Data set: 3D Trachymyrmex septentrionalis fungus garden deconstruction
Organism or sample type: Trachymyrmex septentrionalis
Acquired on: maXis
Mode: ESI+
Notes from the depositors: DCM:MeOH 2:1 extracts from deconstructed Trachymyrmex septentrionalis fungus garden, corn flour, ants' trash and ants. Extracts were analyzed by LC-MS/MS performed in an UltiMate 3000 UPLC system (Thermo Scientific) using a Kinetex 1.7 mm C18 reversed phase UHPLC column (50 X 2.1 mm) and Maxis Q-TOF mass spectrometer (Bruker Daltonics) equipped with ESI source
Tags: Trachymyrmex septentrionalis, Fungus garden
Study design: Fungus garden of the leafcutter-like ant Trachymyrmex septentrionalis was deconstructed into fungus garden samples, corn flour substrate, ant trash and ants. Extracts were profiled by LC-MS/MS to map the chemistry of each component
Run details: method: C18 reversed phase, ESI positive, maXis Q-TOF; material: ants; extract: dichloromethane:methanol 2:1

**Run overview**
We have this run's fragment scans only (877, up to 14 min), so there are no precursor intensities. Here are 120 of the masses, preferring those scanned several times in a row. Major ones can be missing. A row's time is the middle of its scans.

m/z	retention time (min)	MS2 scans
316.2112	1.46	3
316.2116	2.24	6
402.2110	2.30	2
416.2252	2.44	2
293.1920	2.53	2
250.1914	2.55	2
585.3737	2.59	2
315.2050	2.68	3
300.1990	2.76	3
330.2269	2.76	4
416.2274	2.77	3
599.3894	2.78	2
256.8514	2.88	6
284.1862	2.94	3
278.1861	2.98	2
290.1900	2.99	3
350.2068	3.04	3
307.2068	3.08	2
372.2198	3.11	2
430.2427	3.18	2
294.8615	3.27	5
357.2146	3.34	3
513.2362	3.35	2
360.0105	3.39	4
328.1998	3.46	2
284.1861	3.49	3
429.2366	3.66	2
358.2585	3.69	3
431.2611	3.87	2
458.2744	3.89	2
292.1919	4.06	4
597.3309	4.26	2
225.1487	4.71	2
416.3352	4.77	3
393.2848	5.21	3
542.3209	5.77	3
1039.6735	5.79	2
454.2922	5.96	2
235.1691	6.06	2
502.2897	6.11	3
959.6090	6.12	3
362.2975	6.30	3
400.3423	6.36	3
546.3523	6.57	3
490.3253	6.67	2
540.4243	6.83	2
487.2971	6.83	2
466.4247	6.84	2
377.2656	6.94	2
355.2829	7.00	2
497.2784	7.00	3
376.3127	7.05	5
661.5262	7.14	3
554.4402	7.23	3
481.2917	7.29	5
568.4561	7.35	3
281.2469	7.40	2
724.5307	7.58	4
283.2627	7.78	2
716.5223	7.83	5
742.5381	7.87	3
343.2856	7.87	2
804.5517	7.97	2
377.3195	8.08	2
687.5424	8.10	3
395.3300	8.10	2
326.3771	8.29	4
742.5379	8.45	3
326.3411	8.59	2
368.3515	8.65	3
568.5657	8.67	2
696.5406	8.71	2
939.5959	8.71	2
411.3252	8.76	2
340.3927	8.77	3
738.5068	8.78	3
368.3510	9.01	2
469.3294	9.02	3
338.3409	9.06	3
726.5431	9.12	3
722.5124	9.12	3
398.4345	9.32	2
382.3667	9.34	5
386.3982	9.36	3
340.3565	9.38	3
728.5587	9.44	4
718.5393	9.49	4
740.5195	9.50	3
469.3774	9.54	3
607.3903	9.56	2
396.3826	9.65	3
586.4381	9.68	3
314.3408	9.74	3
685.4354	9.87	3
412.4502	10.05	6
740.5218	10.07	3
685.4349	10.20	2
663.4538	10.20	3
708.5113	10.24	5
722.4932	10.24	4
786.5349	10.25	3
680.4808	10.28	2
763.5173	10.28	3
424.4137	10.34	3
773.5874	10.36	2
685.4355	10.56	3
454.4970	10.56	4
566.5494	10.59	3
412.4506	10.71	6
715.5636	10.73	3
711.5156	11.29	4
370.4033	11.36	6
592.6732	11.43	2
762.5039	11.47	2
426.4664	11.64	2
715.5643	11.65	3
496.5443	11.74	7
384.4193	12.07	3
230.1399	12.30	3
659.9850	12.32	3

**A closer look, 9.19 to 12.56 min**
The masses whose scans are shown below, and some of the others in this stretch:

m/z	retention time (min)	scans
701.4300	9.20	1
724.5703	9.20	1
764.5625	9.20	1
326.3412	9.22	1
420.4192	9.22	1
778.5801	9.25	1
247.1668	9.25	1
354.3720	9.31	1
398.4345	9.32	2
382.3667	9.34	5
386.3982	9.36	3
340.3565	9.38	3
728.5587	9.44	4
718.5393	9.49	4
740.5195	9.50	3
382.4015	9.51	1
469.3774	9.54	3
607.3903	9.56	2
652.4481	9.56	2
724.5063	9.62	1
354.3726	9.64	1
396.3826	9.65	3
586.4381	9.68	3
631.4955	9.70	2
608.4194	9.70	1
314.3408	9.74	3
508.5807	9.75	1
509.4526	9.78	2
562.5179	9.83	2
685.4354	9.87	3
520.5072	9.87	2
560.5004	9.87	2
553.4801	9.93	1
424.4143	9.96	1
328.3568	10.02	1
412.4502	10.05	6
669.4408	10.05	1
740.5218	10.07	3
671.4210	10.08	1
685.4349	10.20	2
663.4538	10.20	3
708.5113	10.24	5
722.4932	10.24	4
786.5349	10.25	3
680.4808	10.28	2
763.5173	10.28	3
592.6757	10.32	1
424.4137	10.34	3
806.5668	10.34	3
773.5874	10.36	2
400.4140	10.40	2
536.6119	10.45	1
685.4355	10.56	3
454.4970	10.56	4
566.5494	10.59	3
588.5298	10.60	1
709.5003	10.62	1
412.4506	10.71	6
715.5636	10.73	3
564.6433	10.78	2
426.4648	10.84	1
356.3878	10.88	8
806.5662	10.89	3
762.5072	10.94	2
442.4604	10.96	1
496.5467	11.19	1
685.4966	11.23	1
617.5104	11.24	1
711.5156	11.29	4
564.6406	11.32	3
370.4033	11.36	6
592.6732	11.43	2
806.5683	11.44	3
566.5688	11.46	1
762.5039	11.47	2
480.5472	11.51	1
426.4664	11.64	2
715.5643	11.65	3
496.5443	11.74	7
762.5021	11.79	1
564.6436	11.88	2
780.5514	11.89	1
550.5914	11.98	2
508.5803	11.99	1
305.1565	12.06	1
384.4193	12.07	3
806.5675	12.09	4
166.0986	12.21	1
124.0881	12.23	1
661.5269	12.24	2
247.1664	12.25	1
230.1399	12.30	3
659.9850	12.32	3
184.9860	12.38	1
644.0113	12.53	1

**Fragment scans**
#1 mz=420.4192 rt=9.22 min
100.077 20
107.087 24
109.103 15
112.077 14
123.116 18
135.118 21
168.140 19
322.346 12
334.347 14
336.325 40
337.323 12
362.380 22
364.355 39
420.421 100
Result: Unassigned.

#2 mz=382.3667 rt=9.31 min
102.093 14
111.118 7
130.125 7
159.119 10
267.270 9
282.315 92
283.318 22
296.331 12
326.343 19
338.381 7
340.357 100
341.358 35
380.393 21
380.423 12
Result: Ion formula C24H48NO2+; adduct and structure open. This scan alone may not settle the call. (p = 0.97).
Peaks: 340.357 C22H46NO+ (C2H2O lost) | 326.343 C21H44NO+ (C3H4O lost) | 296.331 C20H42N+ (C4H6O2 lost) | 282.315 C19H40N+ (C5H8O2 lost) | 267.270 C18H35O+ (C6H13NO lost)

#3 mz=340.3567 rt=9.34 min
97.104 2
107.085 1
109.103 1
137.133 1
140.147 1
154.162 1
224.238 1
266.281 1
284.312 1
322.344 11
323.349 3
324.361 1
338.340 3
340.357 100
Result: Ion formula probably C22H46NO+.

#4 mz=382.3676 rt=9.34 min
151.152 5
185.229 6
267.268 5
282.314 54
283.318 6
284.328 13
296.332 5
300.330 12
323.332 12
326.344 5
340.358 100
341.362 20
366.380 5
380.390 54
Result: Ion formula C24H48NO2+; adduct and structure open. This scan alone may not settle the call.

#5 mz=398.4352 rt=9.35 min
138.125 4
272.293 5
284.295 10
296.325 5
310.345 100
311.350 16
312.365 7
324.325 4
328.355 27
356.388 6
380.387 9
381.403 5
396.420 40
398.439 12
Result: Ion formula probably C26H56NO+. This scan alone may not settle the call.

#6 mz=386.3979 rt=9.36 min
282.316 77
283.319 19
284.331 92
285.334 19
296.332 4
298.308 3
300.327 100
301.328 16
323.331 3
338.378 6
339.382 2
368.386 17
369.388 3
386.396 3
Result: C24H52NO2+; most likely C24H51NO2 as [M+H]+. No structure assigned. (p = 0.72).
Peaks: 386.396 C24H52NO2+ precursor | 338.378 C23H48N+ (CH4O2 lost) | 300.327 C19H42NO+ (C5H10O lost) | 284.331 C19H42N+ (C5H10O2 lost) | 282.316 C19H40N+ (C5H12O2 lost)

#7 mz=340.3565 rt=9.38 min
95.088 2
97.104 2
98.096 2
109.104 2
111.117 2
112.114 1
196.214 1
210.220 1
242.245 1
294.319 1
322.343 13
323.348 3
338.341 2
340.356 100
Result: Ion formula C22H46NO+; adduct and structure open. This scan alone may not settle the call.

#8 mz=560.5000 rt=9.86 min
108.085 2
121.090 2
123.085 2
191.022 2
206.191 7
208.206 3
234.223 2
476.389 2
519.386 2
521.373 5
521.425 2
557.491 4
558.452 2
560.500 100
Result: Ion formula C34H67NNaO3+; adduct and structure open. Another ion of the same compound would help confirm this.

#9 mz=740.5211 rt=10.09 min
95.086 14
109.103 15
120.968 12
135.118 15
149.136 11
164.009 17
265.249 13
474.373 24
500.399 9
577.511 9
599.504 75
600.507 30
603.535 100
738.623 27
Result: C41H75NO8P+; most likely C41H74NO8P as [M+H]+. No structure assigned. (p = 0.74). Class: Glycerophospholipids.
Peaks: 603.535 C39H71O4+ (C2H4NO4P lost) | 599.504 C39H67O4+ (C2H8NO4P lost) | 474.373 C26H53NO4P+ | 120.968 C2H2O4P+ | 95.086 C7H11+

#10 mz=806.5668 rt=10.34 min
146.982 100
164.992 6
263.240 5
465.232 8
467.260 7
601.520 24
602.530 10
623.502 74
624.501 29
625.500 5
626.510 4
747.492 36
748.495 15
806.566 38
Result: Ion formula probably C44H82NNaO8P+. (p = 0.74). Class: Glycerophospholipids.
Peaks: 806.566 C44H82NNaO8P+ precursor | 747.492 C41H73NaO8P+ (C3H9N lost) | 164.992 C2H7NaO5P+ | 146.982 C2H5NaO4P+

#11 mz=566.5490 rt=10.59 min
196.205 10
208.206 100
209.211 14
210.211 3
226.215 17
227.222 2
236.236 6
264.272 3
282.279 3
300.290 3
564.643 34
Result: A weak lead: Cer 36:1;O2, C36H71NO3, [M+H]+. This scan alone may not settle the call. (p = 0.53).
Peaks: 208.206 C14H26N+

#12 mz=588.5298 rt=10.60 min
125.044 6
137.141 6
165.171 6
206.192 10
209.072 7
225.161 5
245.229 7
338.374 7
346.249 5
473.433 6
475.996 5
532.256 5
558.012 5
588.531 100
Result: Elutes with scan 11, and the two masses fit one molecule, C36H71NO3, as [M+H]+ there and [M+Na]+ here. That would make the ion C36H71NNaO3+.

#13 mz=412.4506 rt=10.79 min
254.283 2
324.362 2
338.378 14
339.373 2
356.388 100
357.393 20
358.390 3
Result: Ion formula probably C27H58NO+. (p = 0.66).
Peaks: 356.388 C23H50NO+ (C4H8 lost) | 338.378 C23H48N+ (C4H10O lost)

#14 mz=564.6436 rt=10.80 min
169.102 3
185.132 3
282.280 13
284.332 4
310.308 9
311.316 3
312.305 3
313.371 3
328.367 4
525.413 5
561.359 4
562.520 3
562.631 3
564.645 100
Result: Ion formula C39H82N+; adduct and structure open. This scan alone may not settle the call.

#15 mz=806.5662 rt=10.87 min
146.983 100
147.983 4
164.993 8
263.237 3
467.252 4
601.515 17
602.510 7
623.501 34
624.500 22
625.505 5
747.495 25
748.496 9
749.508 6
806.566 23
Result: Ion formula probably C44H82NNaO8P+. (p = 0.74). Class: Glycerophospholipids.
Peaks: 806.566 C44H82NNaO8P+ precursor | 749.508 C41H75NaO8P+ (C3H7N lost) | 747.495 C41H73NaO8P+ (C3H9N lost) | 602.510 C36H69NNaO4+ | 164.993 C2H7NaO5P+ | 146.983 C2H5NaO4P+

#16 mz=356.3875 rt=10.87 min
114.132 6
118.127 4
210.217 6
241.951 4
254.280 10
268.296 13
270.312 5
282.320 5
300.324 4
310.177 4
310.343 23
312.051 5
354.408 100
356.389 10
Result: Ion formula probably C23H50NO+. Possibly formed in the source. Some main peaks are unassigned, so the spectrum may be mixed.

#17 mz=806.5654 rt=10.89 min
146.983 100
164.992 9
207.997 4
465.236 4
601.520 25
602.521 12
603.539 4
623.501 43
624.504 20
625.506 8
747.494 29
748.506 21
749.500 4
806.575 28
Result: Ion formula probably C44H82NNaO8P+. (p = 0.74). Class: Glycerophospholipids.
Peaks: 806.575 C44H82NNaO8P+ precursor | 748.506 C41H74NaO8P+• | 747.494 C41H73NaO8P+ (C3H9N lost) | 164.992 C2H7NaO5P+

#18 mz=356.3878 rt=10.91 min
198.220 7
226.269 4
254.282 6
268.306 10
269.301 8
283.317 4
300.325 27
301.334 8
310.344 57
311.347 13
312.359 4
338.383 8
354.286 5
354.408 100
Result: Ion formula probably C23H50NO+. Possibly formed in the source.

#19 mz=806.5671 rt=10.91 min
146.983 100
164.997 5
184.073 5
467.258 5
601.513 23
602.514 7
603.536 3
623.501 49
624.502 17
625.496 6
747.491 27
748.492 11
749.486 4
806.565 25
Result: Ion formula probably C44H82NNaO8P+. (p = 0.74). Class: Glycerophospholipids.
Peaks: 806.565 C44H82NNaO8P+ precursor | 747.491 C41H73NaO8P+ (C3H9N lost) | 467.258 C25H40O6P+

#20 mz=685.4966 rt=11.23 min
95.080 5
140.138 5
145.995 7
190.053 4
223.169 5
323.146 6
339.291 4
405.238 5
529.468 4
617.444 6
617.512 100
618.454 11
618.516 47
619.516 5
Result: Formula candidates: C35H70N2NaO9+, score 0.15.

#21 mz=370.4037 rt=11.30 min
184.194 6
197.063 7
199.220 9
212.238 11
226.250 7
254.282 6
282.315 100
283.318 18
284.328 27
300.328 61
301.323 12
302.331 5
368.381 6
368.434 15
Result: Ion formula probably C24H52NO+. This scan alone may not settle the call. (p = 0.83).
Peaks: 300.328 C19H42NO+ (C5H10 lost) | 282.315 C19H40N+ (C5H12O lost) | 212.238 C14H30N+ (C10H22O lost)

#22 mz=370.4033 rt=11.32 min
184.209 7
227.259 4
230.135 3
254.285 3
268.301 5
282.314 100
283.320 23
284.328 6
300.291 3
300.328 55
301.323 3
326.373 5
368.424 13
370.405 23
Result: Ion formula probably C24H52NO+. This scan alone may not settle the call.

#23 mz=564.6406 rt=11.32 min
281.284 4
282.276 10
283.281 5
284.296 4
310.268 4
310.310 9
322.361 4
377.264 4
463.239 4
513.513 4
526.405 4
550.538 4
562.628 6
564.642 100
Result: Ion formula probably C39H82N+. This scan alone may not settle the call.

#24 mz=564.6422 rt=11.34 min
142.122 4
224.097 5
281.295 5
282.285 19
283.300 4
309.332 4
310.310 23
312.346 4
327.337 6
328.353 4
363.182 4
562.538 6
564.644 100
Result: Ion formula probably C39H82N+. This scan alone may not settle the call.

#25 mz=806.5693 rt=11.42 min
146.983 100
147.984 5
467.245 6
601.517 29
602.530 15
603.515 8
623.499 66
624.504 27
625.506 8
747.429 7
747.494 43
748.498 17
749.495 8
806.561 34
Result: Ion formula probably C44H82NNaO8P+. (p = 0.74). Class: Glycerophospholipids.
Peaks: 806.561 C44H82NNaO8P+ precursor | 747.494 C41H73NaO8P+ (C3H9N lost) | 603.515 C42H67O2+ | 146.983 C2H5NaO4P+

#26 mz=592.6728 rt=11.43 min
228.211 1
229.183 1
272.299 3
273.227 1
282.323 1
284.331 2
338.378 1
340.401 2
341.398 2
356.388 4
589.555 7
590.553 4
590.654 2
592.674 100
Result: Ion formula probably C41H86N+. This scan alone may not settle the call.

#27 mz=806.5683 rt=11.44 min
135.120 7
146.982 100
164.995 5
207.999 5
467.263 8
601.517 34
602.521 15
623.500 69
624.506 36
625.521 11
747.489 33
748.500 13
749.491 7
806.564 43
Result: Ion formula probably C44H82NNaO8P+. (p = 0.74). Class: Glycerophospholipids.
Peaks: 806.564 C44H82NNaO8P+ precursor | 748.500 C41H74NaO8P+• | 625.521 C41H69O4+ | 207.999 C3H8NNaO6P+ | 146.982 C2H5NaO4P+

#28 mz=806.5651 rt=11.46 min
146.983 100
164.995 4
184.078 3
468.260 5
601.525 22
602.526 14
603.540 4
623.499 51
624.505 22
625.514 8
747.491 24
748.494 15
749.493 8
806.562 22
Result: Ion formula probably C44H82NNaO8P+. (p = 0.74). Class: Glycerophospholipids.
Peaks: 806.562 C44H82NNaO8P+ precursor | 747.491 C41H73NaO8P+ (C3H9N lost) | 601.525 C42H67NO+• | 146.983 C2H5NaO4P+

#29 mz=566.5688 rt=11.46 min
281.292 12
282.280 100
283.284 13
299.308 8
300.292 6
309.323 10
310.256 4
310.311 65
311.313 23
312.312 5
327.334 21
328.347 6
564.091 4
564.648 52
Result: Tentatively N-[2-(hexadecanoylamino)ethyl]octadecanamide, CCCCCCCCCCCCCCCCCC(=O)NCCNC(=O)CCCCCCCCCCCCCCC or a related isomer (C36H72N2O2, [M+H]+). The selected precursor is its M+1 isotope peak. (p = 0.69)

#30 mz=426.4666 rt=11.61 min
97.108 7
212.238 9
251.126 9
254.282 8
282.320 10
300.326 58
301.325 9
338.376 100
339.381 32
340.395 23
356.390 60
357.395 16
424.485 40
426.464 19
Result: Ion formula probably C28H60NO+. This scan alone may not settle the call.

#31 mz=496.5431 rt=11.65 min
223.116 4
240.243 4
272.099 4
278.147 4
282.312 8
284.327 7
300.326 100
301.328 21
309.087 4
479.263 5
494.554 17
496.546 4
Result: Ion formula C33H70NO+; adduct and structure open. This scan alone may not settle the call. (p = 0.96).
Peaks: 496.546 C33H70NO+ precursor | 300.326 C19H42NO+ (C14H28 lost)

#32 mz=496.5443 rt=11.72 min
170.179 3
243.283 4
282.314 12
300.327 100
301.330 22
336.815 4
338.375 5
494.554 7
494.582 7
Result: Ion formula probably C33H70NO+. This scan alone may not settle the call. (p = 0.86).
Peaks: 300.327 C19H42NO+ (C14H28 lost)

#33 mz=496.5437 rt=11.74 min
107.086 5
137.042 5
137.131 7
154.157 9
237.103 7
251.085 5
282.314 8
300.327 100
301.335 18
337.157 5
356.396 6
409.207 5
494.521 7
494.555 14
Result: Ion formula C33H70NO+; adduct and structure open. This scan alone may not settle the call. (p = 0.96).
Peaks: 300.327 C19H42NO+ (C14H28 lost)

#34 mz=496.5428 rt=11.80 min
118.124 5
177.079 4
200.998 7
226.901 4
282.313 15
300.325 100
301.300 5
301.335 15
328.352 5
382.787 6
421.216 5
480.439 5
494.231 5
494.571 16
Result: Ion formula C33H70NO+; adduct and structure open. This scan alone may not settle the call. (p = 0.96).
Peaks: 300.325 C19H42NO+ (C14H28 lost)

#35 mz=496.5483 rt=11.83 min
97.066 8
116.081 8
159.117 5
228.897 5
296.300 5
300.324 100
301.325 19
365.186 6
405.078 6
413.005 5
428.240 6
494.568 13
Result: Small ions: 159.117 C12H15+, 116.081 C4H10N3O+.

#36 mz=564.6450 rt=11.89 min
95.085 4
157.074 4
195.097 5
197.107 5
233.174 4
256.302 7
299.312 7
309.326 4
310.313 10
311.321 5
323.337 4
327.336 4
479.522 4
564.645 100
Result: Ion formula probably C39H82N+. This scan alone may not settle the call.

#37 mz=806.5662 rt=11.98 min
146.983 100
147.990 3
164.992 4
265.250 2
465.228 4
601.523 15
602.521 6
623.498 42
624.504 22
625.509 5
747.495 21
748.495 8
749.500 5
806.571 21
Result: Ion formula probably C44H82NNaO8P+. (p = 0.74). Class: Glycerophospholipids.
Peaks: 806.571 C44H82NNaO8P+ precursor | 747.495 C41H73NaO8P+ (C3H9N lost) | 164.992 C2H7NaO5P+

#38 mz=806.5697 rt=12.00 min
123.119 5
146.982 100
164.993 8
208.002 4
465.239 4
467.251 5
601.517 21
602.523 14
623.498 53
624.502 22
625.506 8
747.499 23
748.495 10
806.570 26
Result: Ion formula probably C44H82NNaO8P+. (p = 0.74). Class: Glycerophospholipids.
Peaks: 806.570 C44H82NNaO8P+ precursor | 465.239 C23H39NaO6P+ | 164.993 C2H7NaO5P+ | 146.982 C2H5NaO4P+

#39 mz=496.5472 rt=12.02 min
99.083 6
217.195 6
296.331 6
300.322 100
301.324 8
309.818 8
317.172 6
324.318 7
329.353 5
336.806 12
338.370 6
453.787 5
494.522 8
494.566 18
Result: Ion formula probably C33H70NO+. This scan alone may not settle the call. Some main peaks are unassigned, so the spectrum may be mixed.

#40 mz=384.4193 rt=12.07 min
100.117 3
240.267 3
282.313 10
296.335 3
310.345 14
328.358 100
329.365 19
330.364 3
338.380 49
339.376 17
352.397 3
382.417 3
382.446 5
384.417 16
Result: Ion formula C25H54NO+; adduct and structure open. This scan alone may not settle the call. (p = 0.94).
Peaks: 384.417 C25H54NO+ precursor | 338.380 C23H48N+ (C2H6O lost) | 328.358 C21H46NO+ (C4H8 lost) | 310.345 C21H44N+ (C4H10O lost)

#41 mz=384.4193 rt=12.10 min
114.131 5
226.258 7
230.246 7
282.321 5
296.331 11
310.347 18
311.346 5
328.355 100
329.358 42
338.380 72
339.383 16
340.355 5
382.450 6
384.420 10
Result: Ion formula C25H54NO+; adduct and structure open. This scan alone may not settle the call.

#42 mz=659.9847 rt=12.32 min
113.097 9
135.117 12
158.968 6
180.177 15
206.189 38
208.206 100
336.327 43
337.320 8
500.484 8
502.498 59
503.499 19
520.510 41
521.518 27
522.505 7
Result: Small ions: 135.117 C10H15+, 113.097 C7H13O+.

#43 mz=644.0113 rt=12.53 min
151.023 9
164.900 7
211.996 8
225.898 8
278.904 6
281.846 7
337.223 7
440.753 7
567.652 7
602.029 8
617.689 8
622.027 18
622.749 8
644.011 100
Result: Reads as inorganic or metal-containing ion. (p = 0.65)

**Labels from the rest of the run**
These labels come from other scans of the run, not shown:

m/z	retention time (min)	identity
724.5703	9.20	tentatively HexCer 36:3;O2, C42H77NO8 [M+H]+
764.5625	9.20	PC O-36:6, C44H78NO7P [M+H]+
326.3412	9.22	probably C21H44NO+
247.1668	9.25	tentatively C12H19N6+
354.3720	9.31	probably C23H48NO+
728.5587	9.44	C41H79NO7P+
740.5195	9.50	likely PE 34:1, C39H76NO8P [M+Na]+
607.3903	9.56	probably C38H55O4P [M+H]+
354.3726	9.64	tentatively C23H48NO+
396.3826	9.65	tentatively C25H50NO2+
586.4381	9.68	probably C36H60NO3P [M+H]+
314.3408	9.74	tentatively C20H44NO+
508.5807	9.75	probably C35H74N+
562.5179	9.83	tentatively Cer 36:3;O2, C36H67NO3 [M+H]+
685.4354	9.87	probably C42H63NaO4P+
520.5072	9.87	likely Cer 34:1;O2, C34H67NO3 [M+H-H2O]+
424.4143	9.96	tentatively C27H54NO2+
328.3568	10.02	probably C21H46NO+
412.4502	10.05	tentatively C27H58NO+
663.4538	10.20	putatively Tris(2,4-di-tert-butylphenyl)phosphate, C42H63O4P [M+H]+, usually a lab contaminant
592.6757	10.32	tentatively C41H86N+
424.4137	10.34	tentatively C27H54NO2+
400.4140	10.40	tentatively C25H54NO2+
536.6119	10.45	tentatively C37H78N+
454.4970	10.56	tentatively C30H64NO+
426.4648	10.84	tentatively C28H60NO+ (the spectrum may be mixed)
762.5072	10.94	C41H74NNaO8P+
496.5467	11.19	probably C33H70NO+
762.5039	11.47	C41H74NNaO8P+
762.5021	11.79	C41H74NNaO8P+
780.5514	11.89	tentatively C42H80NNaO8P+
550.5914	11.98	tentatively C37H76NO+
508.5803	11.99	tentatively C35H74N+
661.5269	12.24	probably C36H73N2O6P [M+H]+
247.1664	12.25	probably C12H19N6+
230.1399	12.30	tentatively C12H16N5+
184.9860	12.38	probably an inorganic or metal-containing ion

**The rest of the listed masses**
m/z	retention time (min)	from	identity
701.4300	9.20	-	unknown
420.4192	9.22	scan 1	unknown
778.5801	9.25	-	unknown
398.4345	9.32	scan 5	tentatively C26H56NO+
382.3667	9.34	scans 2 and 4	probably C24H48NO2+
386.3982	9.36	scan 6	probably C24H51NO2 [M+H]+
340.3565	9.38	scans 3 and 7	tentatively C22H46NO+
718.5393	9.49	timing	probably [M+H]+ of the molecule that gives 740.5195 (likely PE 34:1)
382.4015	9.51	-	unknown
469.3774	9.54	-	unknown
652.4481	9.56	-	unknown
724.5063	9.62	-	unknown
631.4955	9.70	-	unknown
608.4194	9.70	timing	probably [M+Na]+ of the molecule that gives 586.4381 (C36H60NO3P)
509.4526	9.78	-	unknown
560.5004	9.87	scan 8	probably C34H67NNaO3+
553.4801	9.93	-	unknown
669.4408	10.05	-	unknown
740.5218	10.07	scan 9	probably C41H74NO8P [M+H]+
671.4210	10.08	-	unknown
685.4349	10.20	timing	probably [M+Na]+ of the molecule that gives 663.4538 (putatively Tris(2,4-di-tert-butylphenyl)phosphate), usually a lab contaminant
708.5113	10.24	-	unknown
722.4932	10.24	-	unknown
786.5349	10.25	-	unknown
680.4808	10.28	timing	probably [M+NH4]+ of the molecule that gives 663.4538 (putatively Tris(2,4-di-tert-butylphenyl)phosphate), usually a lab contaminant
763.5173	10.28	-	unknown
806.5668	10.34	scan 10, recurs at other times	tentatively C44H82NNaO8P+ (perhaps background, or a peak's tail)
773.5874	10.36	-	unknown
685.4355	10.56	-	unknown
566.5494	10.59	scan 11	tentatively Cer 36:1;O2, C36H71NO3 [M+H]+
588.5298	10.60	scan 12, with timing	probably [M+Na]+ of the molecule that gives 566.5494 (tentatively Cer 36:1;O2)
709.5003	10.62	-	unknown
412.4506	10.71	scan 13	tentatively C27H58NO+
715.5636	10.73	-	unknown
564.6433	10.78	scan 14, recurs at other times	probably C39H82N+ (perhaps background, or a peak's tail)
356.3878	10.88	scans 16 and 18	tentatively C23H50NO+ (the spectrum may be mixed)
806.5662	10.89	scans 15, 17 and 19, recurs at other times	tentatively C44H82NNaO8P+ (perhaps background, or a peak's tail)
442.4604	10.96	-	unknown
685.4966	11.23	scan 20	unknown
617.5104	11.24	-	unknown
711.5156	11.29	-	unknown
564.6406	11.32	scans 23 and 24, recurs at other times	tentatively C39H82N+ (perhaps background, or a peak's tail)
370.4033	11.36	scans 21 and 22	tentatively C24H52NO+
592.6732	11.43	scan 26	tentatively C41H86N+
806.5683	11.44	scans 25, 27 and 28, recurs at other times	tentatively C44H82NNaO8P+ (perhaps background, or a peak's tail)
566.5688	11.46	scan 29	perhaps an isotope peak of C36H73N2O2+
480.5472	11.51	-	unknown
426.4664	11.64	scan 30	tentatively C28H60NO+
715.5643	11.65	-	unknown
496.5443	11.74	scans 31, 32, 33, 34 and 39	probably C33H70NO+
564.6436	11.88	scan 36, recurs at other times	tentatively C39H82N+ (perhaps background, or a peak's tail)
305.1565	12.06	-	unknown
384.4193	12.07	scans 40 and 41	probably C25H54NO+
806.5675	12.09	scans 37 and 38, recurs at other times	tentatively C44H82NNaO8P+ (perhaps background, or a peak's tail)
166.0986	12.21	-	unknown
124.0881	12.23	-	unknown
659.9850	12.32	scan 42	unknown
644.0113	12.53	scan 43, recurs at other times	probably an inorganic or metal-containing ion (perhaps background, or a peak's tail)

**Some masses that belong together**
- At 9.50 min, 2 masses probably come from one molecule, likely PE 34:1 (C39H76NO8P): 740.5195 [M+Na]+ and 718.5393 [M+H]+.
- At 9.68 min, 2 masses probably come from one molecule, C36H60NO3P: 586.4381 [M+H]+ and 608.4194 [M+Na]+.
- At 10.20 min, 3 masses probably come from one molecule, putatively Tris(2,4-di-tert-butylphenyl)phosphate (C42H63O4P), usually a lab contaminant: 663.4538 [M+H]+, 685.4349 [M+Na]+ and 680.4808 [M+NH4]+.
- At 10.59 min, 2 masses probably come from one molecule, tentatively Cer 36:1;O2 (C36H71NO3): 566.5494 [M+H]+ and 588.5298 [M+Na]+.